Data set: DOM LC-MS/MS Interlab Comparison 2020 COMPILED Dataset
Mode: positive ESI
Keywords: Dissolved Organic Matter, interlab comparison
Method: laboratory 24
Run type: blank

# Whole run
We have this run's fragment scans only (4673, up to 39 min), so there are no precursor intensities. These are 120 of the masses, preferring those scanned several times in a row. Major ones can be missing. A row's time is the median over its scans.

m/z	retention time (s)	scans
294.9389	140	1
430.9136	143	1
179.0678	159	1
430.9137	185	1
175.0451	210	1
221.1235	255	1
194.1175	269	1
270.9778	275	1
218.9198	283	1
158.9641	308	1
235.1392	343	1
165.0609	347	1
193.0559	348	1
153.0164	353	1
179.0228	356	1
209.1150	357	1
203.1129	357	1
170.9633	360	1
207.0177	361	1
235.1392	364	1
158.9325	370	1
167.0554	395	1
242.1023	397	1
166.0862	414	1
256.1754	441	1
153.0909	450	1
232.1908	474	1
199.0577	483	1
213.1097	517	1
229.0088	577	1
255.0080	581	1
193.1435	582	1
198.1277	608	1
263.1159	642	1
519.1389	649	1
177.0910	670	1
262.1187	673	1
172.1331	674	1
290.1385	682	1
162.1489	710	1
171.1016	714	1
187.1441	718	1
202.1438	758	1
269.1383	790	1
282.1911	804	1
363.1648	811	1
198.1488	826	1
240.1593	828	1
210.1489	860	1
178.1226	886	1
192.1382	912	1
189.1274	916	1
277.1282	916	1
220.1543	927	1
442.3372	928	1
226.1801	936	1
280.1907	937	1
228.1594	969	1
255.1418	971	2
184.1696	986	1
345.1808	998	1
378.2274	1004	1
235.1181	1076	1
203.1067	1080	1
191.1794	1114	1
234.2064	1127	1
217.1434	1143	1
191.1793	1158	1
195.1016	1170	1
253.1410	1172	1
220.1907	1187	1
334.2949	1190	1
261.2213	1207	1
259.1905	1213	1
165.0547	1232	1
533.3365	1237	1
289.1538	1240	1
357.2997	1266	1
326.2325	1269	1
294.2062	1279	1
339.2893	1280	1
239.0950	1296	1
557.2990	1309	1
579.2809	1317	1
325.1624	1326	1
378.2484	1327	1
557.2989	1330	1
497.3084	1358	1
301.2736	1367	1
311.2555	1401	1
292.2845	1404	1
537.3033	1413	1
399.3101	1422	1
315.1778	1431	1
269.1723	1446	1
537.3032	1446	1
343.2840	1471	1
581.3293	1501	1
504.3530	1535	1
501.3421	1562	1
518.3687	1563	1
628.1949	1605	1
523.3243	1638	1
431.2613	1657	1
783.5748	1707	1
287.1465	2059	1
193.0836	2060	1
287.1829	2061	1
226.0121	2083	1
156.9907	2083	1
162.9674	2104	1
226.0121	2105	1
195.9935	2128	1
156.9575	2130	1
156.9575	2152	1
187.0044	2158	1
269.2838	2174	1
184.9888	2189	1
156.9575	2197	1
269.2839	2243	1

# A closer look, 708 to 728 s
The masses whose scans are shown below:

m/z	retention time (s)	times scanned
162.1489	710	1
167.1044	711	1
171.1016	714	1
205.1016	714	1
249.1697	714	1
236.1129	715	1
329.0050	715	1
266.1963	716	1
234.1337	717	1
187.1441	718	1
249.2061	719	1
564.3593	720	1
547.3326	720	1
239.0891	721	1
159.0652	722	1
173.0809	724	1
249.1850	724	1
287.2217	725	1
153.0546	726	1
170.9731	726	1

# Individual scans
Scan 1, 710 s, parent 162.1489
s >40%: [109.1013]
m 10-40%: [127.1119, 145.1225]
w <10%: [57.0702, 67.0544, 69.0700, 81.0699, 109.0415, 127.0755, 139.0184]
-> C8H20NO2+; most likely C8H16O2 as [M+NH4]+. No structure assigned. Estimated probability 0.96.
Peak formulas, by exact mass: 145.1225 C8H17O2+ loss of NH3; 127.1119 C8H15O+ loss of H2O + NH3; 109.1013 C8H13+ loss of 2 H2O + NH3

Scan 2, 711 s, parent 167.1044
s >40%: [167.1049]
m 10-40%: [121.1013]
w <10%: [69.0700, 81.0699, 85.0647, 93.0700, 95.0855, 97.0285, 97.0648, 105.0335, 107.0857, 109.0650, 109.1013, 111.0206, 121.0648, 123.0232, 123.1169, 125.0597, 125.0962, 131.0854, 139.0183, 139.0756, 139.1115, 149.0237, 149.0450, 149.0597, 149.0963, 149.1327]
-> Low-mass fragments fit 125.0962 C8H13O+, 121.0648 C8H9O+, 109.0650 C7H9O+, 97.0648 C6H9O+, 95.0855 C7H11+, 93.0700 C7H9+, 85.0647 C5H9O+, 69.0700 C5H9+. No formula scored well. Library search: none.

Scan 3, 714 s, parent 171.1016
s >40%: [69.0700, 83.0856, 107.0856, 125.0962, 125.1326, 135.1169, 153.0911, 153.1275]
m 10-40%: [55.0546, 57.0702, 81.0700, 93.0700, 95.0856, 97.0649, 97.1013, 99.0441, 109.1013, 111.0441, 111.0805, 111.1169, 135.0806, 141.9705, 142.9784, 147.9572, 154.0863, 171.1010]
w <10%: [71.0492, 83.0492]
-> Composition C9H15O3+; not identified further. Estimated probability 0.91.
Peak formulas, by exact mass: 171.1010 C9H15O3+ precursor; 153.0911 C9H13O2+ loss of H2O; 135.0806 C9H11O+ loss of 2 H2O; 125.0962 C8H13O+ loss of CH2O2; 111.0805 C7H11O+ loss of C2H4O2; 111.0441 C6H7O2+ loss of C3H8O; 109.1013 C8H13+ loss of CH2O3; 107.0856 C8H11+ loss of CH2O2 + H2O; 99.0441 C5H7O2+ loss of C4H8O; 97.1013 C7H13+ loss of C2H2O3; 97.0649 C6H9O+ loss of C3H6O2; 95.0856 C7H11+ loss of C2H4O3; 93.0700 C7H9+ loss of C2H6O3; 83.0856 C6H11+ loss of C3H4O3; 83.0492 C5H7O+ loss of C4H8O2; 81.0700 C6H9+ loss of C3H6O3; 71.0492 C4H7O+ loss of C5H8O2; 69.0700 C5H9+ loss of C4H6O3; 57.0702 C4H9+ loss of C5H6O3; 55.0546 C4H7+ loss of C5H8O3

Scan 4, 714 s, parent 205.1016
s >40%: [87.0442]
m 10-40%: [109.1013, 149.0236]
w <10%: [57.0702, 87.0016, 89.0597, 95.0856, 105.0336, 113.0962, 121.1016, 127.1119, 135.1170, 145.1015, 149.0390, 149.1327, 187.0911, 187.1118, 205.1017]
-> Low-mass fragments fit 109.1013 C8H13+, 87.0442 C4H7O2+. No formula scored well. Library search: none.

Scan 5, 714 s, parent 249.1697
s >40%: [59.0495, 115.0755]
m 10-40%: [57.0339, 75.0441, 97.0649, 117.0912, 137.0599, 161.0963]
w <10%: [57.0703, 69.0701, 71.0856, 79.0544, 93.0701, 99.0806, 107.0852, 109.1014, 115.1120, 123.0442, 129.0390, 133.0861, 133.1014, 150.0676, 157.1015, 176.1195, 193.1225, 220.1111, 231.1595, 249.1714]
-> C12H25O5+; most likely C12H24O5 as [M+H]+. No structure assigned. Estimated probability 0.98. Likely class: Organooxygen compounds.
Ranked candidates for C12H24O5 [M+H]+: 2-[2-[2-(oxiran-2-ylmethoxy)propoxy]propoxy]propan-1-ol, CC(CO)OCC(C)OCC(C)OCC1CO1: 0.08; CC(O)COC(C)COC(C)COCC1CO1: 0.07; something else: 0.85
Peak formulas, by exact mass: 249.1714 C12H25O5+ precursor; 231.1595 C12H23O4+ loss of H2O; 161.0963 C11H13O+; 133.0861 C6H13O3+ loss of C6H12O2; 123.0442 C7H7O2+; 117.0912 C6H13O2+ loss of C6H12O3; 115.1120 C7H15O+ loss of C5H10O4; 115.0755 C6H11O2+ loss of C6H14O3; 109.1014 C8H13+; 97.0649 C6H9O+; 93.0701 C7H9+; 75.0441 C3H7O2+ loss of C9H18O3; 69.0701 C5H9+ loss of C7H16O5; 59.0495 C3H7O+ loss of C9H18O4; 57.0703 C4H9+ loss of C8H16O5; 57.0339 C3H5O+ loss of C9H20O4

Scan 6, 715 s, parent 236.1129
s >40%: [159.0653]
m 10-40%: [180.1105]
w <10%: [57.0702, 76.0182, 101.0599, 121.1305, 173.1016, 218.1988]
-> Tentatively triacetin, CC(=O)OCC(COC(C)=O)OC(C)=O or a related isomer (C9H14O6, [M+NH4]+). Estimated probability 0.64.
Ranked candidates for C9H14O6 [M+NH4]+: triacetin, CC(=O)OCC(COC(C)=O)OC(C)=O: 0.39; 1,1-diacetyloxypropan-2-yl acetate, CC(=O)OC(C)C(OC(C)=O)OC(C)=O: 0.08; something else: 0.53
Peak formulas, by exact mass: 159.0653 C7H11O4+ loss of C2H7NO2; 101.0599 C5H9O2+ loss of C4H9NO4; 57.0702 C4H9+ loss of C5H9NO6

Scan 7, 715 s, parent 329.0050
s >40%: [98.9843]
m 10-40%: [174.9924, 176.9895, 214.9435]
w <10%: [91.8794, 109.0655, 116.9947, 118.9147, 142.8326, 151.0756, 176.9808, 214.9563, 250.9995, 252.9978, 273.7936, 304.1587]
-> Ion formula probably C9H19Cl3O4P+. The selected precursor is its M+2 isotope peak. Estimated probability 0.76.

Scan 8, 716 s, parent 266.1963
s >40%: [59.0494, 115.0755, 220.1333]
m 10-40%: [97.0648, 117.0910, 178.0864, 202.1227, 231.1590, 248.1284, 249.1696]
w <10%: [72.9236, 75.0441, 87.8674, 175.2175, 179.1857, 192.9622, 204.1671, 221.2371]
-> Appears at about the same time as scan 5, and together they fit one molecule, C12H24O5, as [M+H]+ there and [M+NH4]+ here. The ion is then C12H28NO5+.
Peak formulas, by exact mass: 249.1696 C12H25O5+ loss of NH3; 231.1590 C12H23O4+ loss of H2O + NH3; 117.0910 C6H13O2+ loss of C6H15NO3; 115.0755 C6H11O2+; 97.0648 C6H9O+; 75.0441 C3H7O2+ loss of C9H21NO3; 59.0494 C3H7O+

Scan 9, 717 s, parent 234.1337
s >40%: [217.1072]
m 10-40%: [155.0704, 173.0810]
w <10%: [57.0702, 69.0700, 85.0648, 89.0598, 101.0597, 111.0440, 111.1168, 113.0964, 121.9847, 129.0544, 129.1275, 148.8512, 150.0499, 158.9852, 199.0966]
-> Composition C10H20NO5+; not identified further. Estimated probability 1.00.
Peak formulas, by exact mass: 217.1072 C10H17O5+ loss of NH3; 199.0966 C10H15O4+ loss of H2O + NH3; 173.0810 C8H13O4+ loss of C2H7NO; 155.0704 C8H11O3+; 129.0544 C6H9O3+ loss of C4H11NO2; 111.1168 C8H15+ loss of C2H5NO5; 111.0440 C6H7O2+

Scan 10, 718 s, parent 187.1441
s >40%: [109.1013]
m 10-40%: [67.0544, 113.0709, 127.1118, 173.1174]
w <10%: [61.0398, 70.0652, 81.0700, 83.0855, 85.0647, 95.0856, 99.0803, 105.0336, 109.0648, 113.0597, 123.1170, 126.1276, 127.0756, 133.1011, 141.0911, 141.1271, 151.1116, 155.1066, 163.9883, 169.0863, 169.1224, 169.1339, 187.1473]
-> C9H19N2O2+; most likely C9H18N2O2 as [M+H]+. No structure assigned. Estimated probability 0.91.
Ranked candidates for C9H18N2O2 [M+H]+: (2,2,5,5-tetramethyloxolan-3-yl)urea, CC1(C)CC(NC(N)=O)C(C)(C)O1: 0.21; 4-hydroxy-5,5-dimethyl-6-propan-2-yl-1,3-diazinan-2-one, CC(C)C1NC(=O)NC(O)C1(C)C: 0.08; something else: 0.71
Peak formulas, by exact mass: 169.1339 C9H17N2O+ loss of H2O; 127.1118 C8H15O+ loss of CH4N2O; 127.0756 C7H11O2+ loss of C2H8N2; 113.0709 C5H9N2O+ loss of C4H10O; 109.1013 C8H13+ loss of CH6N2O2; 109.0648 C7H9O+; 95.0856 C7H11+ loss of C2H8N2O2; 81.0700 C6H9+ loss of C3H10N2O2; 67.0544 C5H7+ loss of C4H12N2O2

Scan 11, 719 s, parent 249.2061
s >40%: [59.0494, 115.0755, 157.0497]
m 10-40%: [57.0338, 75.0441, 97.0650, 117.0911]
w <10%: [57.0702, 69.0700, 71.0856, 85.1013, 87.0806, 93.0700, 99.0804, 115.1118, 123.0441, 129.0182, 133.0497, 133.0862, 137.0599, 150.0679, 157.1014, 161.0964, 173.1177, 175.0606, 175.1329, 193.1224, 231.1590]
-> C13H29O4+; most likely C13H28O4 as [M+H]+. No structure assigned. Estimated probability 0.97. Likely class: Organooxygen compounds.
Peak formulas, by exact mass: 133.0862 C6H13O3+ loss of C7H16O; 117.0911 C6H13O2+ loss of C7H16O2; 115.0755 C6H11O2+; 97.0650 C6H9O+; 75.0441 C3H7O2+ loss of C10H22O2; 69.0700 C5H9+; 59.0494 C3H7O+ loss of C10H22O3; 57.0338 C3H5O+

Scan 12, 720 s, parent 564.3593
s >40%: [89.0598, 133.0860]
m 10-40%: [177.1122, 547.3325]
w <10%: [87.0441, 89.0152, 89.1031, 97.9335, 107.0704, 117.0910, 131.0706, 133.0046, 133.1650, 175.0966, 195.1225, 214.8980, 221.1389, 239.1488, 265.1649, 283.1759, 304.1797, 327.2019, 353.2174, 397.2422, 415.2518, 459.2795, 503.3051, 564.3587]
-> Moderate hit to dodecaethylene glycol, OCCOCCOCCOCCOCCOCCOCCOCCOCCOCCOCCOCCO; C24H50O13 as [M+NH4]+. The formula is firmer than the structure.
Peak formulas, by exact mass: 564.3587 C24H54NO13+ precursor; 547.3325 C24H51O13+ loss of NH3; 503.3051 C22H47O12+ loss of C2H7NO; 265.1649 C12H25O6+; 221.1389 C10H21O5+; 177.1122 C8H17O4+; 175.0966 C8H15O4+; 133.0860 C6H13O3+; 131.0706 C6H11O3+; 117.0910 C6H13O2+; 89.0598 C4H9O2+; 87.0441 C4H7O2+

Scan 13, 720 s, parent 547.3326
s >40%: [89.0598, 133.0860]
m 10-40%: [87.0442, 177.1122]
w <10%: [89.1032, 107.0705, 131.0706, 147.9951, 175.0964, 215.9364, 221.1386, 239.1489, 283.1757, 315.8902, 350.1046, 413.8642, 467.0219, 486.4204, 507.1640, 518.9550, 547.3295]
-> Appears at about the same time as scan 12, and the two masses fit one molecule, C24H50O13, as [M+NH4]+ there and [M+H]+ here. Likely dodecaethylene glycol, OCCOCCOCCOCCOCCOCCOCCOCCOCCOCCOCCOCCO (C24H50O13, [M+H]+). Estimated probability 0.84.
Ranked candidates for C24H50O13 [M+H]+: dodecaethylene glycol, OCCOCCOCCOCCOCCOCCOCCOCCOCCOCCOCCOCCO: 0.84; something else: 0.16
Peak formulas, by exact mass: 547.3295 C24H51O13+ precursor; 177.1122 C8H17O4+ (*CCOCCOCCOCCO); 133.0860 C6H13O3+ (*CCOCCOCCO); 131.0706 C6H11O3+; 107.0705 C4H11O3+ (*OCCOCCO); 89.0598 C4H9O2+ (*CCOCCO); 87.0442 C4H7O2+

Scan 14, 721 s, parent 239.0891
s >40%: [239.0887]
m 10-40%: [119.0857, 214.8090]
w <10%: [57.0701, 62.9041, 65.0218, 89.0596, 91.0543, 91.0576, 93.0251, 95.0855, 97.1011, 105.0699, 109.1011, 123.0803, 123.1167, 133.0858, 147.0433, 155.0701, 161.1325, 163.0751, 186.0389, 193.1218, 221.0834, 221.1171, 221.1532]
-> Ion formula probably C10H16NaO5+. This ion alone may not settle the call. Estimated probability 0.86.
Peak formulas, by exact mass: 239.0887 C10H16NaO5+ precursor; 163.0751 C10H11O2+; 155.0701 C8H11O3+ loss of C2H5NaO2; 147.0433 C9H7O2+; 133.0858 C6H13O3+ loss of C4H3NaO2; 123.0803 C8H11O+ loss of C2H5NaO4; 119.0857 C9H11+; 109.1011 C8H13+ loss of C2H3NaO5; 105.0699 C8H9+; 97.1011 C7H13+ loss of C3H3NaO5; 95.0855 C7H11+ loss of C3H5NaO5; 91.0543 C7H7+; 89.0596 C4H9O2+ loss of C6H7NaO3; 57.0701 C4H9+ loss of C6H7NaO5

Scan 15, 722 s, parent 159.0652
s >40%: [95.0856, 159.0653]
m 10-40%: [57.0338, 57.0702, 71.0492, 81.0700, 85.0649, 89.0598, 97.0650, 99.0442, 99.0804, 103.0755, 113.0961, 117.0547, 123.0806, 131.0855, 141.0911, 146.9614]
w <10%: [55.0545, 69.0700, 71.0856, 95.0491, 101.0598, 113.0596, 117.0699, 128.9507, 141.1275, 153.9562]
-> C7H11O4+; most likely C7H10O4 as [M+H]+. No structure assigned.

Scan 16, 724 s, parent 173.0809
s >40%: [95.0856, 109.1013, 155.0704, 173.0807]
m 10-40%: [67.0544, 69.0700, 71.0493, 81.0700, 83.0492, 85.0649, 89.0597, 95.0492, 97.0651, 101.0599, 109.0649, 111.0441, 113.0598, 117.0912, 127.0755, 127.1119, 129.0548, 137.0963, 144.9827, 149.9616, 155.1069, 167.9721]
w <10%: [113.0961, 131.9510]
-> Composition C8H13O4+; not identified further. Estimated probability 0.99.
Peak formulas, by exact mass: 173.0807 C8H13O4+ precursor; 155.0704 C8H11O3+ loss of H2O; 129.0548 C6H9O3+ loss of C2H4O; 127.0755 C7H11O2+ loss of CH2O2; 117.0912 C6H13O2+ loss of C2O2; 113.0598 C6H9O2+ loss of C2H4O2; 111.0441 C6H7O2+ loss of C2H6O2; 109.0649 C7H9O+ loss of CH2O2 + H2O; 101.0599 C5H9O2+ loss of C3H4O2; 97.0651 C6H9O+ loss of C2H4O3; 95.0856 C7H11+ loss of CH2O4; 95.0492 C6H7O+ loss of C2H6O3; 89.0597 C4H9O2+ loss of C4H4O2; 85.0649 C5H9O+ loss of C3H4O3; 83.0492 C5H7O+ loss of C3H6O3; 81.0700 C6H9+ loss of C2H4O4; 71.0493 C4H7O+ loss of C4H6O3; 69.0700 C5H9+ loss of C3H4O4; 67.0544 C5H7+ loss of C3H6O4

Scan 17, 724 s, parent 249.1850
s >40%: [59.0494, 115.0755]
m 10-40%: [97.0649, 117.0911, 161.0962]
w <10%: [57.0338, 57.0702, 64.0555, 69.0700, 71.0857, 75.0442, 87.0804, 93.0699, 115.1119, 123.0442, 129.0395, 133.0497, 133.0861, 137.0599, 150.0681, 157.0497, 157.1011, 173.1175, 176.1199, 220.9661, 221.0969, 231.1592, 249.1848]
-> C16H25O2+; most likely C16H24O2 as [M+H]+. No structure assigned. Estimated probability 0.85.
Peak formulas, by exact mass: 249.1848 C16H25O2+ precursor; 161.0962 C11H13O+ loss of C5H12O; 137.0599 C8H9O2+ loss of C8H16; 117.0911 C6H13O2+ loss of C10H12; 115.0755 C6H11O2+ loss of C10H14; 97.0649 C6H9O+ loss of C10H16O; 93.0699 C7H9+ loss of C9H16O2; 75.0442 C3H7O2+ loss of C13H18; 69.0700 C5H9+ loss of C11H16O2; 59.0494 C3H7O+ loss of C13H18O; 57.0338 C3H5O+ loss of C13H20O

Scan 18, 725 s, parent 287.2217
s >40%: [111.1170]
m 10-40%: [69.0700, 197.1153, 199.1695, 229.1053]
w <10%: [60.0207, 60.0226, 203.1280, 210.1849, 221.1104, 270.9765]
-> Likely 2,2,4-Trimethyl-1,3-pentadienol diisobutyrate, CC(C)C(=O)OCC(C)(C)C(OC(=O)C(C)C)C(C)C or a close isomer (C16H30O4, [M+H]+). Estimated probability 0.71. Likely class: Carboxylic acids and derivatives.
Ranked candidates for C16H30O4 [M+H]+: 2,2,4-Trimethyl-1,3-pentadienol diisobutyrate, CC(C)C(=O)OCC(C)(C)C(OC(=O)C(C)C)C(C)C: 0.44; something else: 0.56
Peak formulas, by exact mass: 203.1280 C10H19O4+ loss of C6H12; 199.1695 C12H23O2+ loss of C4H8O2; 111.1170 C8H15+ loss of C8H16O4; 69.0700 C5H9+

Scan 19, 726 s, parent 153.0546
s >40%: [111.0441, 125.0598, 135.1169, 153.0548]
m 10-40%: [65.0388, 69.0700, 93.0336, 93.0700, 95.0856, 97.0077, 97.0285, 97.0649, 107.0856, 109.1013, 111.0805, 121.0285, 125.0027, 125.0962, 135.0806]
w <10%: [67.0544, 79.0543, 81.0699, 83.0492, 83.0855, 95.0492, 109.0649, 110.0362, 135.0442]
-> C8H9O3+; most likely C8H8O3 as [M+H]+. No structure assigned. Estimated probability 0.75.
Peak formulas, by exact mass: 153.0548 C8H9O3+ precursor; 135.0442 C8H7O2+ loss of H2O; 125.0598 C7H9O2+ loss of CO; 121.0285 C7H5O2+ loss of CH4O; 111.0441 C6H7O2+ loss of C2H2O; 109.0649 C7H9O+ loss of CO2; 97.0649 C6H9O+ loss of C2O2; 97.0285 C5H5O2+ loss of C3H4O; 95.0492 C6H7O+ loss of C2H2O2; 93.0336 C6H5O+ loss of C2H4O2; 83.0492 C5H7O+ loss of C3H2O2; 81.0699 C6H9+ loss of C2O3; 79.0543 C6H7+ loss of C2H2O3; 69.0700 C5H9+ loss of C3O3; 67.0544 C5H7+ loss of C3H2O3; 65.0388 C5H5+ loss of C3H4O3

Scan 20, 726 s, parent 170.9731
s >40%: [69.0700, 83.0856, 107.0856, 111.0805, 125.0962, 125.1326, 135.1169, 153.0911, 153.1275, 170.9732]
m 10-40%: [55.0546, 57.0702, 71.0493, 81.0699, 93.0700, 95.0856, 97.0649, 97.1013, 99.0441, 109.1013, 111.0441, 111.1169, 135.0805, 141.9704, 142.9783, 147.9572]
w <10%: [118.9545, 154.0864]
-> Losses from the precursor: CO to 142.9783. No formula scored well. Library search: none.

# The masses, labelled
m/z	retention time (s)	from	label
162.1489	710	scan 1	probably C8H16O2 [M+NH4]+
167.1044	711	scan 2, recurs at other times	unassigned (perhaps background, or a peak's tail)
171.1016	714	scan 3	C9H15O3+
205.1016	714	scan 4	unassigned
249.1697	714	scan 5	probably C12H24O5 [M+H]+
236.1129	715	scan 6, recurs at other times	tentatively triacetin or an isomer, C9H14O6 [M+NH4]+ (perhaps background, or a peak's tail)
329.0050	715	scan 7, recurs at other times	perhaps an isotope peak of C9H19Cl3O4P+ (perhaps background, or a peak's tail)
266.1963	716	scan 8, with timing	probably [M+NH4]+ of the molecule that gives 249.1697 (C12H24O5)
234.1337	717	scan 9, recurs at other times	C10H20NO5+ (perhaps background, or a peak's tail)
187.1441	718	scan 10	probably C9H18N2O2 [M+H]+
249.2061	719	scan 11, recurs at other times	probably C13H28O4 [M+H]+ (perhaps background, or a peak's tail)
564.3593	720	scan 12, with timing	probably [M+NH4]+ of the molecule that gives 547.3326 (likely dodecaethylene glycol), usually a lab contaminant
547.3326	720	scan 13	likely dodecaethylene glycol, C24H50O13 [M+H]+, usually a lab contaminant
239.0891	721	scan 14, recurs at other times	tentatively C10H16NaO5+ (perhaps background, or a peak's tail)
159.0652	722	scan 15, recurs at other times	probably C7H10O4 [M+H]+ (perhaps background, or a peak's tail)
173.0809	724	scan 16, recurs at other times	C8H13O4+ (perhaps background, or a peak's tail)
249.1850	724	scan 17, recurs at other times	probably C16H24O2 [M+H]+ (perhaps background, or a peak's tail)
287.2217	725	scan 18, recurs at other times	likely 2,2,4-Trimethyl-1,3-pentadienol diisobutyrate or an isomer, C16H30O4 [M+H]+, usually a lab contaminant (perhaps background, or a peak's tail)
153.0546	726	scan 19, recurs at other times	probably C8H8O3 [M+H]+ (perhaps background, or a peak's tail)
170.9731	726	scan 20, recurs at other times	unassigned (perhaps background, or a peak's tail)

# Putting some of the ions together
- At 714 s, 2 masses probably come from one molecule, C12H24O5: 249.1697 [M+H]+ and 266.1963 [M+NH4]+.
- At 720 s, 2 masses probably come from one molecule, likely dodecaethylene glycol (C24H50O13), usually a lab contaminant: 547.3326 [M+H]+ and 564.3593 [M+NH4]+.